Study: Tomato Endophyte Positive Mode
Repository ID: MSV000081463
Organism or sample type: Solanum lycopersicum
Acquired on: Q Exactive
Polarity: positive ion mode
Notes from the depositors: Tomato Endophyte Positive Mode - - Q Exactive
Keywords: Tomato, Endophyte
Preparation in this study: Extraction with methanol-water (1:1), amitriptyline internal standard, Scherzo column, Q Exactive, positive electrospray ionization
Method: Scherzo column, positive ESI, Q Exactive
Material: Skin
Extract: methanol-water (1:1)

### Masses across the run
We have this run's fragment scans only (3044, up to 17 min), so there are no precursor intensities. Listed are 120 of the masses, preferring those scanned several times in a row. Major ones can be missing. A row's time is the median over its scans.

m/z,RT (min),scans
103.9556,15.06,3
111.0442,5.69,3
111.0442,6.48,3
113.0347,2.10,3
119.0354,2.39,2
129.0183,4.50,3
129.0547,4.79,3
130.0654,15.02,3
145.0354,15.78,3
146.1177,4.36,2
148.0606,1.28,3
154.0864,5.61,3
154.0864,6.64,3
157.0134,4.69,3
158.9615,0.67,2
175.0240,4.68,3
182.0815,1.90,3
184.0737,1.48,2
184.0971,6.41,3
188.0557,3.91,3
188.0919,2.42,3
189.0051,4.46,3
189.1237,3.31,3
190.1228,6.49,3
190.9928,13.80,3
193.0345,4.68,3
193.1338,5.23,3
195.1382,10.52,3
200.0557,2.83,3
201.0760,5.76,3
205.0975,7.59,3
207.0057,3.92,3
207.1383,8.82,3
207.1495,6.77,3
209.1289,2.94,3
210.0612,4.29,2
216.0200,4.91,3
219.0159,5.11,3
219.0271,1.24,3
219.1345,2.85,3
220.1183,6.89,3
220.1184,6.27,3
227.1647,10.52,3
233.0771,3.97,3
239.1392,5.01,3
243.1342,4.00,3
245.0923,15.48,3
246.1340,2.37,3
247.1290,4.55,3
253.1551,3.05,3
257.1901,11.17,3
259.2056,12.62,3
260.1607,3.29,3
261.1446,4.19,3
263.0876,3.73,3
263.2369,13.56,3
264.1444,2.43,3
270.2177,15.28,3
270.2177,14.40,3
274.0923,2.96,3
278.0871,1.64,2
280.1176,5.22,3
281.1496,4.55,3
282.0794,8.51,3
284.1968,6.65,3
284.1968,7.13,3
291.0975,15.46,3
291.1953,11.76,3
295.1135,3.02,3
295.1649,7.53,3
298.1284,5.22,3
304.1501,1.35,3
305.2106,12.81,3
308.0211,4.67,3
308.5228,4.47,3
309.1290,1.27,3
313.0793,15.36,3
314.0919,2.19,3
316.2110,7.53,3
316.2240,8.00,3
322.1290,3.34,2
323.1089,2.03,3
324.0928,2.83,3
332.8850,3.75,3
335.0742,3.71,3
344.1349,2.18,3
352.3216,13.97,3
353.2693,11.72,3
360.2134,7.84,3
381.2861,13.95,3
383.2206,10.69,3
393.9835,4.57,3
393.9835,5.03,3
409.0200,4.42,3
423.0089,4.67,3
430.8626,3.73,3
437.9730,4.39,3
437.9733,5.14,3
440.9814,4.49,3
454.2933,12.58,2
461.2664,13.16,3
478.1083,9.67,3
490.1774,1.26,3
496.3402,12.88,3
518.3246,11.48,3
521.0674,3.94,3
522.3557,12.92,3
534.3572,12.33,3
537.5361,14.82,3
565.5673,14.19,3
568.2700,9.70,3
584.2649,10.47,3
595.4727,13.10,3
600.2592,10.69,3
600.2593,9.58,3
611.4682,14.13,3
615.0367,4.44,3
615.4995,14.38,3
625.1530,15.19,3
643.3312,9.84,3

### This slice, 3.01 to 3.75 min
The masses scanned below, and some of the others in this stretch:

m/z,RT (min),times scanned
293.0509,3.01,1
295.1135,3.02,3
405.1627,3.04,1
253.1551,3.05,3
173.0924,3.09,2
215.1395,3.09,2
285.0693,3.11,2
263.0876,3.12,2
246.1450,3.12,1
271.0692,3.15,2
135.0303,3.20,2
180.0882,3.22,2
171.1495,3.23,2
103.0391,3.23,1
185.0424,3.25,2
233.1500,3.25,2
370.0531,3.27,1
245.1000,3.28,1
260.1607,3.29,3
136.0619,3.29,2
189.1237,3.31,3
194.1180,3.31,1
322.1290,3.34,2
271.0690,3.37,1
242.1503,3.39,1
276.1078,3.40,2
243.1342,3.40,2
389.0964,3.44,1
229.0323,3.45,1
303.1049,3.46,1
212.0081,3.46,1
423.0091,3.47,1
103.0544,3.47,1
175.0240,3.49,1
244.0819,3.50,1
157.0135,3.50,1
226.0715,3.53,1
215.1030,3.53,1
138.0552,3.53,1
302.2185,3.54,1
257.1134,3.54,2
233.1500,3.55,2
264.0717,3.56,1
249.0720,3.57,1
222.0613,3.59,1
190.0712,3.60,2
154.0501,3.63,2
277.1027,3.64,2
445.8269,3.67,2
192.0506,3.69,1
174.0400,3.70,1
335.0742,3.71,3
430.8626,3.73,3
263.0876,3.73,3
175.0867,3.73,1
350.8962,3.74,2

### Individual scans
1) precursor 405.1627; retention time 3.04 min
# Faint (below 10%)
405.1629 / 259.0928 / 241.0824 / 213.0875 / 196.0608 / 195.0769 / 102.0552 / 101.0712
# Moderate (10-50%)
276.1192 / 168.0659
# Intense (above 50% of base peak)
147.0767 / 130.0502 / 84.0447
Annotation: Assigned product ions: 276.1192 C10H18N3O6+, 213.0875 C9H13N2O4+, 168.0659 C8H10NO3+, 147.0767 C5H11N2O3+, 130.0502 C5H8NO3+, 84.0447 C4H6NO+. C15H25N4O9+; most likely C15H24N4O9 as [M+H]+. No structure assigned. Estimated probability 0.99.
Structure candidates for C15H24N4O9 [M+H]+, most likely first:
NC(=O)CCC(NC(=O)CCC(NC(=O)CCC(N)C(=O)O)C(=O)O)C(=O)O, p=44%
other, p=56%

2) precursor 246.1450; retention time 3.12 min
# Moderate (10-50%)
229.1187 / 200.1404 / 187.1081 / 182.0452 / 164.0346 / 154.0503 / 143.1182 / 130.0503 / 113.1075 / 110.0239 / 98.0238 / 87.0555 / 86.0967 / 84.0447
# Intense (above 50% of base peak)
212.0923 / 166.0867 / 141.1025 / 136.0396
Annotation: Neutral losses: NH3 to 229.1187, CH2O2 to 200.1404. Peaks explained: 166.0867 C9H12NO2+, 141.1025 C7H13N2O+, 136.0396 C7H6NO2+. [M+H]+ of C10H19N3O4; a weak lead is Asn-Leu, CC(C)CC(NC(=O)C(N)CC(N)=O)C(=O)O or something close to it. Estimated probability 0.51. Likely class: Carboxylic acids and derivatives.
Structure candidates for C10H19N3O4 [M+H]+, most likely first:
Asn-Leu, CC(C)CC(NC(=O)C(N)CC(N)=O)C(=O)O, p=40%
Asparaginyl-Isoleucine, CCC(C)C(NC(=O)C(N)CC(N)=O)C(=O)O, p=5%
other, p=55%

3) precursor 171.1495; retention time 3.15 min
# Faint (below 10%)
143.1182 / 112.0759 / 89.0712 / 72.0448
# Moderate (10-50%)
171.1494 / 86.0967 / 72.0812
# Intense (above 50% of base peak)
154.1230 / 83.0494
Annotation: Assigned ions: 154.1230 C9H16NO+, 112.0759 C6H10NO+, 86.0967 C5H12N+, 83.0494 C5H7O+, 72.0812 C4H10N+, 72.0448 C3H6NO+. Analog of N1-Acetylspermidine (CC(=O)NCCCNCCCCN); mass difference -17.0265, -H3N. That gives C9H19N2O+. The formula is firmer than the structure.

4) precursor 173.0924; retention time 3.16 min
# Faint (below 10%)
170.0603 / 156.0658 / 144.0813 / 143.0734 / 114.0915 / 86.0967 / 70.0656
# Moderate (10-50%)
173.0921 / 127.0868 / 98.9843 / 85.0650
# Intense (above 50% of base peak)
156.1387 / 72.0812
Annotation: Neutral losses: CH2O2 to 127.0868. Assigned ions: 156.0658 C7H10NO3+, 127.0868 C6H11N2O+, 114.0915 C6H12NO+, 85.0650 C5H9O+, 72.0812 C4H10N+, 70.0656 C4H8N+. Tentative composition C7H13N2O3+.

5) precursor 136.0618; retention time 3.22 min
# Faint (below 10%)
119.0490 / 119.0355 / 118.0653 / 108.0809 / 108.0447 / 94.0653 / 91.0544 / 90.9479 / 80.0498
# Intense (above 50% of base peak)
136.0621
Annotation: Neutral losses: NH3 to 119.0355. Ion formula C5H6N5+; adduct and structure open.

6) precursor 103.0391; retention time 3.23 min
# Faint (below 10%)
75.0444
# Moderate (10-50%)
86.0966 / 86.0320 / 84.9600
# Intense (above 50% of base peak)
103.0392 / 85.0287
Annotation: Neutral losses: H2O to 85.0287, CO to 75.0444. Fragments with one fitting formula: 85.0287 C4H5O2+, 75.0444 C3H7O2+.

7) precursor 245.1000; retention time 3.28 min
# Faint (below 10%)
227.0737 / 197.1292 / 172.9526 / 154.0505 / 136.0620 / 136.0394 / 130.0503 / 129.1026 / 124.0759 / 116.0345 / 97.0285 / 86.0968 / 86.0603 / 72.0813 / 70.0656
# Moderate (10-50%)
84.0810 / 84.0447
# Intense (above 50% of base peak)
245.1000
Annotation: Fragments with one fitting formula: 136.0620 C5H6N5+, 84.0810 C5H10N+, 84.0447 C4H6NO+, 72.0813 C4H10N+, 70.0656 C4H8N+.

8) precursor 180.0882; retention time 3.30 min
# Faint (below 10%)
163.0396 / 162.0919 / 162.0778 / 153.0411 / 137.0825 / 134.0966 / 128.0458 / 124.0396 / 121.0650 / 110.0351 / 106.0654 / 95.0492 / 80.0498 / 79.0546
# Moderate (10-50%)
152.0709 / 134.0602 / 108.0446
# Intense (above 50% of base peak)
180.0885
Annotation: Neutral losses: HNCO to 137.0825. [M+H]+ of C7H9N5O; a weak lead is CN(C)c1nc2nc[nH]c2c(=O)[nH]1 or something close to it.

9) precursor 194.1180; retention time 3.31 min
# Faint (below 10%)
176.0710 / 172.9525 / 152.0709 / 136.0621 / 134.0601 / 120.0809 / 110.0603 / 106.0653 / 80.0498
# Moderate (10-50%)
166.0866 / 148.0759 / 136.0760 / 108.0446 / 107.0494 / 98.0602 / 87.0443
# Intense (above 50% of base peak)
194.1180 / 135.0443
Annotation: Neutral losses: C2H4 to 166.0866, C2H6O to 148.0759, C3H9N to 135.0443. Assigned product ions: 166.0866 C9H12NO2+, 148.0759 C9H10NO+, 136.0760 C8H10NO+, 135.0443 C8H7O2+, 108.0446 C6H6NO+, 87.0443 C4H7O2+. C11H16NO2+; most likely C11H15NO2 as [M+H]+. No structure assigned. Estimated probability 0.85.
Structure candidates, most likely first:
isoproterenol, CC(C)NCC(O)c1ccc(O)c(O)c1 as [M+H-H2O]+, p=5%
2-phenyl-2-(propylamino)acetic acid, CCCNC(C(=O)O)c1ccccc1 as [M+H]+, p=5%
2-phenyl-2-(propan-2-ylamino)acetic acid, CC(C)NC(C(=O)O)c1ccccc1 as [M+H]+, p=3%
other, p=87%

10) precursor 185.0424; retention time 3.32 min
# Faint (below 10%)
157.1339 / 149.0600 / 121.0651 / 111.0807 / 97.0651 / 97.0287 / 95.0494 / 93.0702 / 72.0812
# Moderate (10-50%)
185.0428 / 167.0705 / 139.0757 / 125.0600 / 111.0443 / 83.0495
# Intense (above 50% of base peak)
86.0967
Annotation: Fragments with one fitting formula: 83.0495 C5H7O+.

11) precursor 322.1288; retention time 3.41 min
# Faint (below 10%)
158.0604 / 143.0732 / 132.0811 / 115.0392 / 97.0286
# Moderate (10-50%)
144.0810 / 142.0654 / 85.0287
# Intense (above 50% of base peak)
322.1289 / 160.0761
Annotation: Fragments: 160.0761 C10H10NO+, 142.0654 C10H8N+. Ion formula C16H20NO6+; adduct and structure open. Estimated probability 1.00.

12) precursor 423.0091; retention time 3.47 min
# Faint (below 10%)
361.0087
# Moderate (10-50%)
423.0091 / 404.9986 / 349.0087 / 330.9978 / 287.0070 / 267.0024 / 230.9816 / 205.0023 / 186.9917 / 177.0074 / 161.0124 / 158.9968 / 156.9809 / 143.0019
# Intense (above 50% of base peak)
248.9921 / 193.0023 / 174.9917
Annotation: Assigned product ions: 248.9921 C4H11O8P2+, 193.0023 C2H11O6P2+, 174.9917 C2H9O5P2+. The ion is best explained as C10H17O14P2+.

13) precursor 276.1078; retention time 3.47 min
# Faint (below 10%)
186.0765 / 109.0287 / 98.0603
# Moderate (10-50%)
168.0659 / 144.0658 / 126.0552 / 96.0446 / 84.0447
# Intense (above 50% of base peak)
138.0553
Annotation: Assigned product ions: 138.0553 C7H8NO2+, 126.0552 C6H8NO2+. Ion formula C11H18NO7+; adduct and structure open. Estimated probability 1.00. Likely class: Organooxygen compounds.

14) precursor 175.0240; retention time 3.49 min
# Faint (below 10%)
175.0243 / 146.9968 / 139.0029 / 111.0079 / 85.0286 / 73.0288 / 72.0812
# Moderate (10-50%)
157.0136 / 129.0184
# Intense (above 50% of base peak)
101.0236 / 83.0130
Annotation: Fragments: 129.0184 C5H5O4+, 101.0236 C4H5O3+, 83.0130 C4H3O2+. Ion formula C6H7O6+; adduct and structure open. Estimated probability 1.00.

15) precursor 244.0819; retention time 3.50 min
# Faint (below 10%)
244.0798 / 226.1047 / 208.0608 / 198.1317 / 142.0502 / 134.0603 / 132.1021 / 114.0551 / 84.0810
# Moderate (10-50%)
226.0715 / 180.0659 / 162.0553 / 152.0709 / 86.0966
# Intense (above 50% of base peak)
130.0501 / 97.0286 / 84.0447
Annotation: Peaks explained: 226.0715 C10H12NO5+, 130.0501 C5H8NO3+, 97.0286 C5H5O2+, 84.0447 C4H6NO+. C10H14NO6+; most likely C10H13NO6 as [M+H]+. No structure assigned. Estimated probability 0.98. Likely class: Carboxylic acids and derivatives.

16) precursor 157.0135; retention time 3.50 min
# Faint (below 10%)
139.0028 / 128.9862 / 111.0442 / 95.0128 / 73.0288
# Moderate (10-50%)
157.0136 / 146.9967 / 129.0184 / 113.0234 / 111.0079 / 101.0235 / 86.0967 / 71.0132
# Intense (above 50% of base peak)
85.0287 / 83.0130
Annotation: Fragment formulas: 129.0184 C5H5O4+, 111.0079 C5H3O3+, 85.0287 C4H5O2+, 83.0130 C4H3O2+. Precursor ion composition C6H5O5+; no structure assigned.

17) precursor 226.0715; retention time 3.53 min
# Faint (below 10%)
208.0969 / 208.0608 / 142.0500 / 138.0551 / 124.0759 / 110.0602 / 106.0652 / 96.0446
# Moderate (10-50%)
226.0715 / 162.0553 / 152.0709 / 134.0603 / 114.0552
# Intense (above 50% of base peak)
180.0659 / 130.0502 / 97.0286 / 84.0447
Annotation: Appears at about the same time as scan 15, and together they fit one molecule, C10H13NO6, as [M+H]+ there and [M+H-H2O]+ here. So this ion is probably C10H12NO5+.

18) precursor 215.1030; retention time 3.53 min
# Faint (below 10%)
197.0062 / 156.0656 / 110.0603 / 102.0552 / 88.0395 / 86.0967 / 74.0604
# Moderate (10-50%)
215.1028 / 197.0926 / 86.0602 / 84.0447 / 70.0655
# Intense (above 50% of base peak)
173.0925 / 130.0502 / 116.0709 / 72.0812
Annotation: Peaks explained: 130.0502 C5H8NO3+, 116.0709 C5H10NO2+. Ion formula C9H15N2O4+; adduct and structure open. Estimated probability 0.99. Likely class: Carboxylic acids and derivatives.

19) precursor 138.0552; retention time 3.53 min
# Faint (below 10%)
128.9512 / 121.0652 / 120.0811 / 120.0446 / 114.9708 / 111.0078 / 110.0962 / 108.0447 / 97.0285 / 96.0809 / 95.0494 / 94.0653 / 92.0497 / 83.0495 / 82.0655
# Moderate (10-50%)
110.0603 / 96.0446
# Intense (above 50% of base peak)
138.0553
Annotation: Assigned product ions: 110.0603 C6H8NO+, 96.0446 C5H6NO+. Ion formula C7H8NO2+; adduct and structure open. Estimated probability 1.00.

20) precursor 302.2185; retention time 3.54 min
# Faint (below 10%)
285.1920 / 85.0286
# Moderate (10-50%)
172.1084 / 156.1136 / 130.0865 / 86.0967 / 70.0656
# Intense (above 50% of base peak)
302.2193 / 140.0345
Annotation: C13H28N5O3+; most likely C13H27N5O3 as [M+H]+. No structure assigned. Estimated probability 0.94. Likely class: Carboxylic acids and derivatives.

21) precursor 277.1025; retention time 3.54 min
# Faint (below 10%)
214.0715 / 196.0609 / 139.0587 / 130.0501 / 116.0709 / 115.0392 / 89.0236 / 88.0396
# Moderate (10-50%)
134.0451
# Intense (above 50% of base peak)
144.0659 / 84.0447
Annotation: Assigned ions: 144.0659 C6H10NO3+, 84.0447 C4H6NO+. C10H17N2O7+; most likely C10H16N2O7 as [M+H]+. No structure assigned. Estimated probability 0.78.

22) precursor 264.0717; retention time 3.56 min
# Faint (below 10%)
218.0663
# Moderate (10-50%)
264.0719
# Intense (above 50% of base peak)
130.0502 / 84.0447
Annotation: Fragments: 218.0663 C8H12NO6+, 130.0502 C5H8NO3+, 84.0447 C4H6NO+. C9H14NO8+; most likely C9H13NO8 as [M+H]+. No structure assigned. Estimated probability 1.00.

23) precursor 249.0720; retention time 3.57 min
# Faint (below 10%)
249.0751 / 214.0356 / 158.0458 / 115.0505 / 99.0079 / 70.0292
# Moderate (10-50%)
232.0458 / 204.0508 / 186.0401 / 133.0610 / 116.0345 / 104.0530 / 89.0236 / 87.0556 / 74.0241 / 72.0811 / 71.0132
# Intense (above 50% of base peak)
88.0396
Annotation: Fragments: 232.0458 C8H10NO7+, 204.0508 C7H10NO6+, 116.0345 C4H6NO3+, 89.0236 C3H5O3+, 88.0396 C3H6NO2+, 87.0556 C3H7N2O+. C8H13N2O7+; most likely C8H12N2O7 as [M+H]+. No structure assigned. Estimated probability 0.99.
Structure candidates for C8H12N2O7 [M+H]+, most likely first:
NC(=O)CC(NC(=O)C(O)CC(=O)O)C(=O)O (in silico), p=8%
NC(=O)CC(NC(=O)CC(O)C(=O)O)C(=O)O (in silico), p=7%
Aspartyl-Aspartate, NC(CC(=O)O)C(=O)NC(CC(=O)O)C(=O)O, p=6%
other, p=79%

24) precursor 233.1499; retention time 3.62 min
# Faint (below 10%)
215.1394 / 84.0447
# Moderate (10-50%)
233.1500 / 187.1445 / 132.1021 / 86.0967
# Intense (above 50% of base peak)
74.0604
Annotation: Neutral losses: CH2O2 to 187.1445. Assigned ions: 132.1021 C6H14NO2+, 86.0967 C5H12N+, 74.0604 C3H8NO+. C10H21N2O4+; most likely C10H20N2O4 as [M+H]+. No structure assigned. Estimated probability 0.99. Likely class: Carboxylic acids and derivatives.

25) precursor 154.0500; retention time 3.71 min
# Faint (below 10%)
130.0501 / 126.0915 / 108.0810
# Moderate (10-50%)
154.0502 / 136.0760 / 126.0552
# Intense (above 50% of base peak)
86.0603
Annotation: Ion formula C7H8NO3+; adduct and structure open. Possibly formed in the source. Estimated probability 1.00.

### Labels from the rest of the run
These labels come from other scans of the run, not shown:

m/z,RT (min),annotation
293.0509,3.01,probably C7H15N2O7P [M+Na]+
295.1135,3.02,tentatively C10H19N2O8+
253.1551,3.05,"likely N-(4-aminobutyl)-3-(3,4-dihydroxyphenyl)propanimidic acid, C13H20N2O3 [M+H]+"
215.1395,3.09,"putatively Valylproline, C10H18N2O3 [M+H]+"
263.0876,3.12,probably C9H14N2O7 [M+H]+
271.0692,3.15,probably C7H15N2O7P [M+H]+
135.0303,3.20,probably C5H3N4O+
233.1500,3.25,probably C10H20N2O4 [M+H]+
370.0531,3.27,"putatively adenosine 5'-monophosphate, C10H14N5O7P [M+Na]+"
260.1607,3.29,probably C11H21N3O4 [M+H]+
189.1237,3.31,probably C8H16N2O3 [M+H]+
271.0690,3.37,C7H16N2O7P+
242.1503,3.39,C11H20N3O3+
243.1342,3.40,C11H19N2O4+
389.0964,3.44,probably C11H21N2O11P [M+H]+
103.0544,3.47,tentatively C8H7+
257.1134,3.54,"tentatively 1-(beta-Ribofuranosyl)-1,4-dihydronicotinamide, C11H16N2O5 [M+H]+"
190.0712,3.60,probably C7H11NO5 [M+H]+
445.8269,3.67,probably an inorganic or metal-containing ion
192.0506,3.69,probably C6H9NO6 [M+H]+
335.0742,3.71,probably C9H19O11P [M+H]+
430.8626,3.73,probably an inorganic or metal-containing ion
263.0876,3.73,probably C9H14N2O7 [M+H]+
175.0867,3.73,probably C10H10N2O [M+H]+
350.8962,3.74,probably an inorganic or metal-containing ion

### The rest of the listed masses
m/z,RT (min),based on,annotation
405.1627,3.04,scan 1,probably C15H24N4O9 [M+H]+
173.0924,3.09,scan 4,tentatively C7H13N2O3+
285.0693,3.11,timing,probably [M+Na]+ of the molecule that gives 263.0876 (C9H14N2O7)
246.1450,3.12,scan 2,"tentatively Asn-Leu or an isomer, C10H19N3O4 [M+H]+"
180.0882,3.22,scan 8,"tentatively CN(C)c1nc2nc[nH]c2c(=O)[nH]1 or an isomer, C7H9N5O [M+H]+"
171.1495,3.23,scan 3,C9H19N2O+
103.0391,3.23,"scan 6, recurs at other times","no label (perhaps background, or a peak's tail)"
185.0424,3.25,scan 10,no label
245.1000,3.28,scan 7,no label
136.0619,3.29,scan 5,probably C5H6N5+
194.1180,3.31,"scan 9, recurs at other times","probably C11H15NO2 [M+H]+ (perhaps background, or a peak's tail)"
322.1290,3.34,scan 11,C16H20NO6+
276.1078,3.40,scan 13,C11H18NO7+
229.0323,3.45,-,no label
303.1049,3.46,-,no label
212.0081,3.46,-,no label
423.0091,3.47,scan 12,C10H17O14P2+
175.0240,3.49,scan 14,C6H7O6+
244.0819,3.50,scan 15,probably C10H13NO6 [M+H]+
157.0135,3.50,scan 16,C6H5O5+
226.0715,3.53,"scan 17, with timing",probably [M+H-H2O]+ of the molecule that gives 244.0819 (C10H13NO6)
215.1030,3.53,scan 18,C9H15N2O4+
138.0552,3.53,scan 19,C7H8NO2+
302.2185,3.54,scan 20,probably C13H27N5O3 [M+H]+
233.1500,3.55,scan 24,probably C10H20N2O4 [M+H]+
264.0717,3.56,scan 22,probably C9H13NO8 [M+H]+
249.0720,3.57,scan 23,probably C8H12N2O7 [M+H]+
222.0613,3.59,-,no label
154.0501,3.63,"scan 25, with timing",probably [M+H-2H2O]+ of the molecule that gives 190.0712 (C7H11NO5)
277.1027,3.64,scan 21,probably C10H16N2O7 [M+H]+
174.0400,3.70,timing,probably [M+H-H2O]+ of the molecule that gives 192.0506 (C6H9NO6)

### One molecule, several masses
- At 3.12 min, 2 masses probably come from one molecule, C9H14N2O7: 263.0876 [M+H]+ and 285.0693 [M+Na]+.
- At 3.50 min, 2 masses probably come from one molecule, C10H13NO6: 244.0819 [M+H]+ and 226.0715 [M+H-H2O]+.
- At 3.60 min, 2 masses probably come from one molecule, C7H11NO5: 190.0712 [M+H]+ and 154.0501 [M+H-2H2O]+.
- At 3.69 min, 2 masses probably come from one molecule, C6H9NO6: 192.0506 [M+H]+ and 174.0400 [M+H-H2O]+.